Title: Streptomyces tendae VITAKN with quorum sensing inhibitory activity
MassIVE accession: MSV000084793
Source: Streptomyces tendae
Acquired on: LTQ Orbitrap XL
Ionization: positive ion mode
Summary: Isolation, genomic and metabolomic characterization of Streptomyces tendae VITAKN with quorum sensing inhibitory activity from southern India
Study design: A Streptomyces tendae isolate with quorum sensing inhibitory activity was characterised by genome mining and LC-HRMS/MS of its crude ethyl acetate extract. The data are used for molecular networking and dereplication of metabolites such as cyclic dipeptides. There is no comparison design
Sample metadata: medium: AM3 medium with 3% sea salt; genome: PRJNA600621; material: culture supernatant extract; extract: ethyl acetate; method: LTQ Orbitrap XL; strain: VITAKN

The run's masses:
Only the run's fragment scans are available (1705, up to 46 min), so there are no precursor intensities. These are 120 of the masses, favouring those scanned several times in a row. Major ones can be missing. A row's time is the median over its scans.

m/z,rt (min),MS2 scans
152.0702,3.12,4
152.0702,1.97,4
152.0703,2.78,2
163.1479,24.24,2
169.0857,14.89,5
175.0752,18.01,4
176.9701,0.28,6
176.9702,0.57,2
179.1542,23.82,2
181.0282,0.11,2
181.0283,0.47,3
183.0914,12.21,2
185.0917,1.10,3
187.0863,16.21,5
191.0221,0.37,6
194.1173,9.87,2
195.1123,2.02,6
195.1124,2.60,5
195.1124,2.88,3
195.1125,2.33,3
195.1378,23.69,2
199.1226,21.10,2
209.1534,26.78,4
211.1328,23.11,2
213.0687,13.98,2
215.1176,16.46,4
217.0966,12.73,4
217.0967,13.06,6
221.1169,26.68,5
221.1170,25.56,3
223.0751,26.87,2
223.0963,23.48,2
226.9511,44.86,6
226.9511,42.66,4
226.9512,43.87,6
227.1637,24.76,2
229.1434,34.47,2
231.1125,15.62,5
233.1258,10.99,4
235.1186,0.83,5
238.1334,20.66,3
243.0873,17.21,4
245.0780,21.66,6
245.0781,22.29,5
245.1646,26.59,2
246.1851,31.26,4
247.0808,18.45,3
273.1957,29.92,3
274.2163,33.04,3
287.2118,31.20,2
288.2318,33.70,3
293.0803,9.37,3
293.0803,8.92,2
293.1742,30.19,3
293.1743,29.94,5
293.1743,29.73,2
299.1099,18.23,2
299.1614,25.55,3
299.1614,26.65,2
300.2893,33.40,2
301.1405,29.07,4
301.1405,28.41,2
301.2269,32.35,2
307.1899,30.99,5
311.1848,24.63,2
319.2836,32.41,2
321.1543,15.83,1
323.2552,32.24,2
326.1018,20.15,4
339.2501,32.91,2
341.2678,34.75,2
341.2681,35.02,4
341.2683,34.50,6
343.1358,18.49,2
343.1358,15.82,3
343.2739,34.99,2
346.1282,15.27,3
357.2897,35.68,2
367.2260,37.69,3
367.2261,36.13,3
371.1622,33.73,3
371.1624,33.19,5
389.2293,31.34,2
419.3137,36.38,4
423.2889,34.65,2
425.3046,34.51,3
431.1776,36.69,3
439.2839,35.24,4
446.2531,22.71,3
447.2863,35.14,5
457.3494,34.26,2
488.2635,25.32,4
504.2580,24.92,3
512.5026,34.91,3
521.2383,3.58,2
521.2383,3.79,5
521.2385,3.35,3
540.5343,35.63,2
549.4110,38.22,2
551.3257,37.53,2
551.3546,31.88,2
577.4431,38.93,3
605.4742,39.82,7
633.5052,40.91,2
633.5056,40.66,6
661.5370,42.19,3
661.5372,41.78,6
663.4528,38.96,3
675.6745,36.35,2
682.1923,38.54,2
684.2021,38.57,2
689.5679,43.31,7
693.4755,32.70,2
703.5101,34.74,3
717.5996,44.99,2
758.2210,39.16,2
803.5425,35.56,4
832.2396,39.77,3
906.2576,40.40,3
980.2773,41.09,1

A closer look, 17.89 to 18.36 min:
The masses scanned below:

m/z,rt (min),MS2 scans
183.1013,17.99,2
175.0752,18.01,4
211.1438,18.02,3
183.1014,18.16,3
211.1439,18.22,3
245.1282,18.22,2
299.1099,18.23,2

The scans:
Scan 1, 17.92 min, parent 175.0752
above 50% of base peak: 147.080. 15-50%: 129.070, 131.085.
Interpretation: Tentative composition C11H11O2+. Confidence 0.71.
Peak formulas, by exact mass: 129.070 C10H9+ loss of CH2O2; 131.085 C10H11+ loss of CO2; 147.080 C10H11O+ loss of CO

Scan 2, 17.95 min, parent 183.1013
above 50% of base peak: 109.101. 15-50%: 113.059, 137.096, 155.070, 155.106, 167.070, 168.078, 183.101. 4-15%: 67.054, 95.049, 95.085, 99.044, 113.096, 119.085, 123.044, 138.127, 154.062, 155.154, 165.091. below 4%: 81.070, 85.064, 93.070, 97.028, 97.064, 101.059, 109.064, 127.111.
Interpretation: Likely formula C10H14O3 ([M+H]+, ion C10H15O3+). Confidence 0.92.
Peak formulas, by exact mass: 67.054 C5H7+; 95.049 C6H7O+ loss of C4H8O2; 95.085 C7H11+ loss of C3H4O3; 99.044 C5H7O2+ loss of C5H8O; 109.101 C8H13+ loss of C2H2O3; 113.059 C6H9O2+ loss of C4H6O; 113.096 C7H13O+ loss of C3H2O2; 119.085 C9H11+ loss of CH2O2 + H2O; 123.044 C7H7O2+ loss of C3H8O; 137.096 C9H13O+ loss of CH2O2; 154.062 C8H10O3+•; 155.070 C8H11O3+ loss of C2H4; 155.106 C9H15O2+ loss of CO; 165.091 C10H13O2+ loss of H2O; 167.070 C9H11O3+ loss of CH4; 168.078 C9H12O3+•; 183.101 precursor

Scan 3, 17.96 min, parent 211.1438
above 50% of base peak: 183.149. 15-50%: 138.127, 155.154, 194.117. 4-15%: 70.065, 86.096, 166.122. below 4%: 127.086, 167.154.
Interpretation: Likely formula C11H18N2O2 ([M+H]+, ion C11H19N2O2+). Confidence 0.86. Class: Carboxylic acids and derivatives.
Peak formulas, by exact mass: 70.065 C4H8N+; 86.096 C5H12N+; 138.127 C9H16N+ loss of C2H3NO2; 155.154 C9H19N2+ loss of C2O2; 166.122 C10H16NO+ loss of CH3NO; 183.149 C10H19N2O+ loss of CO; 194.117 C11H16NO2+ loss of NH3

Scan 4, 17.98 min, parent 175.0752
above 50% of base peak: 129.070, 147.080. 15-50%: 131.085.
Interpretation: Tentative composition C11H11O2+. Confidence 0.71.
Peak formulas, by exact mass: 129.070 C10H9+ loss of CH2O2; 131.085 C10H11+ loss of CO2; 147.080 C10H11O+ loss of CO

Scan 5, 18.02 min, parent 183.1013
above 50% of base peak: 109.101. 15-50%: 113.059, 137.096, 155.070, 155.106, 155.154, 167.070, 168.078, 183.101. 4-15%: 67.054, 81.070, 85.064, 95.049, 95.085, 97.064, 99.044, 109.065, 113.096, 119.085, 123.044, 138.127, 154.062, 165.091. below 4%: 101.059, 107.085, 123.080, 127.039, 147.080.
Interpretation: Likely formula C10H14O3 ([M+H]+, ion C10H15O3+). Confidence 0.92.
Peak formulas, by exact mass: 67.054 C5H7+; 81.070 C6H9+; 85.064 C5H9O+ loss of C5H6O2; 95.049 C6H7O+ loss of C4H8O2; 95.085 C7H11+ loss of C3H4O3; 97.064 C6H9O+ loss of C4H6O2; 99.044 C5H7O2+ loss of C5H8O; 109.065 C7H9O+ loss of C3H6O2; 109.101 C8H13+ loss of C2H2O3; 113.059 C6H9O2+ loss of C4H6O; 113.096 C7H13O+ loss of C3H2O2; 119.085 C9H11+ loss of CH2O2 + H2O; 123.044 C7H7O2+ loss of C3H8O; 137.096 C9H13O+ loss of CH2O2; 155.070 C8H11O3+ loss of C2H4; 155.106 C9H15O2+ loss of CO; 165.091 C10H13O2+ loss of H2O; 167.070 C9H11O3+ loss of CH4; 168.078 C9H12O3+•; 183.101 precursor

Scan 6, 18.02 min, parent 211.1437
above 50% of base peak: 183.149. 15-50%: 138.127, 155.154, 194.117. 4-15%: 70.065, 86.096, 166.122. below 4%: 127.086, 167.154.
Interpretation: Likely formula C11H18N2O2 ([M+H]+, ion C11H19N2O2+). Confidence 0.86. Class: Carboxylic acids and derivatives.
Peak formulas, by exact mass: 70.065 C4H8N+; 86.096 C5H12N+; 138.127 C9H16N+ loss of C2H3NO2; 155.154 C9H19N2+ loss of C2O2; 166.122 C10H16NO+ loss of CH3NO; 183.149 C10H19N2O+ loss of CO; 194.117 C11H16NO2+ loss of NH3

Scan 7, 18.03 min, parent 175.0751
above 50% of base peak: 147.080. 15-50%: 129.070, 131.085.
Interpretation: Tentative composition C11H11O2+. Confidence 0.71.
Peak formulas, by exact mass: 129.070 C10H9+ loss of CH2O2; 131.085 C10H11+ loss of CO2; 147.080 C10H11O+ loss of CO

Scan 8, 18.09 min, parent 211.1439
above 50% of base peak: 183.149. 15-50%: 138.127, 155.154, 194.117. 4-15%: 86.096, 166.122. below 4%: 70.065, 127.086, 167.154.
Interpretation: Likely formula C11H18N2O2 ([M+H]+, ion C11H19N2O2+). Confidence 0.86. Class: Carboxylic acids and derivatives.
Peak formulas, by exact mass: 86.096 C5H12N+; 138.127 C9H16N+ loss of C2H3NO2; 155.154 C9H19N2+ loss of C2O2; 166.122 C10H16NO+ loss of CH3NO; 183.149 C10H19N2O+ loss of CO; 194.117 C11H16NO2+ loss of NH3

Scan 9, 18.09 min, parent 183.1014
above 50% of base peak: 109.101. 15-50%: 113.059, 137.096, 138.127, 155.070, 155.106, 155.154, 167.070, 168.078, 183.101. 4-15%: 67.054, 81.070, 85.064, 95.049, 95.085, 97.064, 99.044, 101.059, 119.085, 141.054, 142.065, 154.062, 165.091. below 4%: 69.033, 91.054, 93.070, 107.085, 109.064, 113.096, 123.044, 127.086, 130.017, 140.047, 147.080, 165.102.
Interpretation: The ion is C10H15O3+. Confidence 1.00.
Peak formulas, by exact mass: 67.054 C5H7+; 81.070 C6H9+; 85.064 C5H9O+ loss of C5H6O2; 95.049 C6H7O+ loss of C4H8O2; 95.085 C7H11+ loss of C3H4O3; 97.064 C6H9O+ loss of C4H6O2; 99.044 C5H7O2+ loss of C5H8O; 101.059 C5H9O2+ loss of C5H6O; 109.101 C8H13+ loss of C2H2O3; 113.059 C6H9O2+ loss of C4H6O; 119.085 C9H11+ loss of CH2O2 + H2O; 137.096 C9H13O+ loss of CH2O2; 141.054 C7H9O3+ loss of C3H6; 155.070 C8H11O3+ loss of C2H4; 155.106 C9H15O2+ loss of CO; 165.091 C10H13O2+ loss of H2O; 167.070 C9H11O3+ loss of CH4; 168.078 C9H12O3+•; 183.101 precursor
Structure candidates for C10H14O3 [M+H]+, most likely first: Camphoric anhydride, CC12CCC(C(=O)OC1=O)C2(C)C 0.08; 3a,7a-dimethyl-4,5,6,7-tetrahydro-2-benzofuran-1,3-dione, CC12CCCCC1(C)C(=O)OC2=O 0.03; something else 0.89

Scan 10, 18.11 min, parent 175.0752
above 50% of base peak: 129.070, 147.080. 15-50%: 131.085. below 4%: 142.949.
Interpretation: Tentative composition C11H11O2+. Confidence 0.71.
Peak formulas, by exact mass: 129.070 C10H9+ loss of CH2O2; 131.085 C10H11+ loss of CO2; 147.080 C10H11O+ loss of CO

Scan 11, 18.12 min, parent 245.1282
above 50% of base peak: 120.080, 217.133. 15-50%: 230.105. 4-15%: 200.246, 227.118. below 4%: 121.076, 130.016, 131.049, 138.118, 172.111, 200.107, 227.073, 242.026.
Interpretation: [M+H]+ of C14H16N2O2; a weak lead is cyclo(L-Phe-D-Pro), O=C1NC(Cc2ccccc2)C(=O)N2CCCC12 or something close to it. Confidence 0.64. Class: Carboxylic acids and derivatives.
Peak formulas, by exact mass: 120.080 C8H10N+; 217.133 C13H17N2O+ loss of CO; 227.118 C14H15N2O+ loss of H2O; 230.105 C13H14N2O2+•
Structure candidates for C14H16N2O2 [M+H]+, most likely first: cyclo(L-Phe-D-Pro), O=C1NC(Cc2ccccc2)C(=O)N2CCCC12 0.47; something else 0.53

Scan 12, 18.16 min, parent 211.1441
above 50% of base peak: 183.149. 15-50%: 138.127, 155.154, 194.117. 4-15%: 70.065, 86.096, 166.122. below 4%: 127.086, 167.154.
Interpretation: Likely formula C11H18N2O2 ([M+H]+, ion C11H19N2O2+). Confidence 0.86. Class: Carboxylic acids and derivatives.
Peak formulas, by exact mass: 70.065 C4H8N+; 86.096 C5H12N+; 138.127 C9H16N+ loss of C2H3NO2; 155.154 C9H19N2+ loss of C2O2; 166.122 C10H16NO+ loss of CH3NO; 183.149 C10H19N2O+ loss of CO; 194.117 C11H16NO2+ loss of NH3

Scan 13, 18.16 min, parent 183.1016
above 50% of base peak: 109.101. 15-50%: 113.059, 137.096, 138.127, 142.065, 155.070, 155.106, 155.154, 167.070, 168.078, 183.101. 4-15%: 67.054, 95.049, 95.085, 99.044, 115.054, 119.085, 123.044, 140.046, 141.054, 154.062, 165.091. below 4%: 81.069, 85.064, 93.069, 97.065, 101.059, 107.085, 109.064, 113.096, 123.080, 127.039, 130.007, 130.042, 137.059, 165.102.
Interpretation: Likely formula C10H14O3 ([M+H]+, ion C10H15O3+). Confidence 0.84.
Peak formulas, by exact mass: 67.054 C5H7+; 95.049 C6H7O+ loss of C4H8O2; 95.085 C7H11+ loss of C3H4O3; 99.044 C5H7O2+ loss of C5H8O; 109.101 C8H13+ loss of C2H2O3; 113.059 C6H9O2+ loss of C4H6O; 115.054 C9H7+; 119.085 C9H11+ loss of CH2O2 + H2O; 123.044 C7H7O2+ loss of C3H8O; 137.096 C9H13O+ loss of CH2O2; 141.054 C7H9O3+ loss of C3H6; 155.070 C8H11O3+ loss of C2H4; 155.106 C9H15O2+ loss of CO; 165.091 C10H13O2+ loss of H2O; 167.070 C9H11O3+ loss of CH4; 168.078 C9H12O3+•; 183.101 precursor

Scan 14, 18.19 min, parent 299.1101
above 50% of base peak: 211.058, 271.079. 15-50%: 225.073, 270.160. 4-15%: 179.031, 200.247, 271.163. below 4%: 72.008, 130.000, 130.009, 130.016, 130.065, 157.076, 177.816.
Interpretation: [M+Na]+ of C12H20O7, probably Triethyl citrate, CCOC(=O)CC(O)(CC(=O)OCC)C(=O)OCC. Confidence 0.86. Class: Carboxylic acids and derivatives. A better scan would help confirm this.
Peak formulas, by exact mass: 179.031 C7H8NaO4+; 211.058 C8H12NaO5+ loss of C4H8O2; 225.073 C9H14NaO5+ loss of C3H6O2; 271.079 C10H16NaO7+ loss of C2H4
Structure candidates for C12H20O7 [M+Na]+, most likely first: Triethyl citrate, CCOC(=O)CC(O)(CC(=O)OCC)C(=O)OCC 0.86; something else 0.14

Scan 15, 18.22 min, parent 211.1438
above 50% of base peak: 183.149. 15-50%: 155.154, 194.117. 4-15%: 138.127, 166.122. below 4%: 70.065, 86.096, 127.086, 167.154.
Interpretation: Likely formula C11H18N2O2 ([M+H]+, ion C11H19N2O2+). Confidence 0.86. Class: Carboxylic acids and derivatives.
Peak formulas, by exact mass: 138.127 C9H16N+ loss of C2H3NO2; 155.154 C9H19N2+ loss of C2O2; 166.122 C10H16NO+ loss of CH3NO; 183.149 C10H19N2O+ loss of CO; 194.117 C11H16NO2+ loss of NH3

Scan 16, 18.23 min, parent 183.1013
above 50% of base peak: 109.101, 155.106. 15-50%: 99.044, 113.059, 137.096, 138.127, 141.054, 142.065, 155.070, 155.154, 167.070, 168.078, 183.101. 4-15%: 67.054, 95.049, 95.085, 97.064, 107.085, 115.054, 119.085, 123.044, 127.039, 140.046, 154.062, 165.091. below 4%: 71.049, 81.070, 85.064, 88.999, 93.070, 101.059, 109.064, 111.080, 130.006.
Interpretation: The ion is C10H15O3+. Confidence 1.00.
Peak formulas, by exact mass: 67.054 C5H7+; 95.049 C6H7O+ loss of C4H8O2; 95.085 C7H11+ loss of C3H4O3; 97.064 C6H9O+ loss of C4H6O2; 99.044 C5H7O2+ loss of C5H8O; 107.085 C8H11+ loss of C2H4O3; 109.101 C8H13+ loss of C2H2O3; 113.059 C6H9O2+ loss of C4H6O; 115.054 C9H7+; 119.085 C9H11+ loss of CH2O2 + H2O; 123.044 C7H7O2+ loss of C3H8O; 127.039 C6H7O3+ loss of C4H8; 137.096 C9H13O+ loss of CH2O2; 141.054 C7H9O3+ loss of C3H6; 155.070 C8H11O3+ loss of C2H4; 155.106 C9H15O2+ loss of CO; 165.091 C10H13O2+ loss of H2O; 167.070 C9H11O3+ loss of CH4; 168.078 C9H12O3+•; 183.101 precursor
Structure candidates for C10H14O3 [M+H]+, most likely first: Camphoric anhydride, CC12CCC(C(=O)OC1=O)C2(C)C 0.08; 3a,7a-dimethyl-4,5,6,7-tetrahydro-2-benzofuran-1,3-dione, CC12CCCCC1(C)C(=O)OC2=O 0.03; something else 0.89

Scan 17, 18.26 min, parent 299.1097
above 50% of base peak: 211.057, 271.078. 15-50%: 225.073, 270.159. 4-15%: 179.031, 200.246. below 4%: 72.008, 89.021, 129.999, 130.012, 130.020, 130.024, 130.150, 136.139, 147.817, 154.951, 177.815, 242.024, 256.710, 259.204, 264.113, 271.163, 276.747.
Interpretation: [M+Na]+ of C12H20O7, probably Triethyl citrate, CCOC(=O)CC(O)(CC(=O)OCC)C(=O)OCC. Confidence 0.89. Class: Carboxylic acids and derivatives.
Peak formulas, by exact mass: 179.031 C7H8NaO4+; 211.057 C8H12NaO5+ loss of C4H8O2; 225.073 C9H14NaO5+ loss of C3H6O2; 271.078 C10H16NaO7+ loss of C2H4
Structure candidates for C12H20O7 [M+Na]+, most likely first: Triethyl citrate, CCOC(=O)CC(O)(CC(=O)OCC)C(=O)OCC 0.89; something else 0.11

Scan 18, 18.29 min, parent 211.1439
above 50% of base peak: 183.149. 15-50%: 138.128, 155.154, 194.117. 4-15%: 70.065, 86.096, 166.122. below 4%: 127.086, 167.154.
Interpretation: Likely formula C11H18N2O2 ([M+H]+, ion C11H19N2O2+). Confidence 0.86. Class: Carboxylic acids and derivatives.
Peak formulas, by exact mass: 70.065 C4H8N+; 86.096 C5H12N+; 138.128 C9H16N+ loss of C2H3NO2; 155.154 C9H19N2+ loss of C2O2; 166.122 C10H16NO+ loss of CH3NO; 183.149 C10H19N2O+ loss of CO; 194.117 C11H16NO2+ loss of NH3

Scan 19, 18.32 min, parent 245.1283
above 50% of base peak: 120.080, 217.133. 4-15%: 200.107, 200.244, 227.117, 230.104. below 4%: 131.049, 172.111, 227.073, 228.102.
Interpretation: [M+H]+ of C14H16N2O2; a weak lead is cyclo(L-Phe-D-Pro), O=C1NC(Cc2ccccc2)C(=O)N2CCCC12 or something close to it. Confidence 0.65. Class: Carboxylic acids and derivatives.
Peak formulas, by exact mass: 120.080 C8H10N+; 200.107 C13H14NO+ loss of CH3NO; 217.133 C13H17N2O+ loss of CO; 227.117 C14H15N2O+ loss of H2O
Structure candidates for C14H16N2O2 [M+H]+, most likely first: cyclo(L-Phe-D-Pro), O=C1NC(Cc2ccccc2)C(=O)N2CCCC12 0.47; something else 0.53

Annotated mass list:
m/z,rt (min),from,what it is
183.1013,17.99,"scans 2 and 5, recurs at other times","probably C10H14O3 [M+H]+ (perhaps background, or a peak's tail)"
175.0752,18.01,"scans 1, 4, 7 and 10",tentatively C11H11O2+
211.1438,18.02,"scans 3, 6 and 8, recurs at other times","probably C11H18N2O2 [M+H]+ (perhaps background, or a peak's tail)"
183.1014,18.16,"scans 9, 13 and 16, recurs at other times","probably C10H14O3 [M+H]+ (perhaps background, or a peak's tail)"
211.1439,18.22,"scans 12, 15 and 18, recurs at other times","probably C11H18N2O2 [M+H]+ (perhaps background, or a peak's tail)"
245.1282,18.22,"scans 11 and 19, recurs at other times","tentatively cyclo(L-Phe-D-Pro) or an isomer, C14H16N2O2 [M+H]+ (perhaps background, or a peak's tail)"
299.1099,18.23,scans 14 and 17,"likely Triethyl citrate, C12H20O7 [M+Na]+, usually a lab contaminant"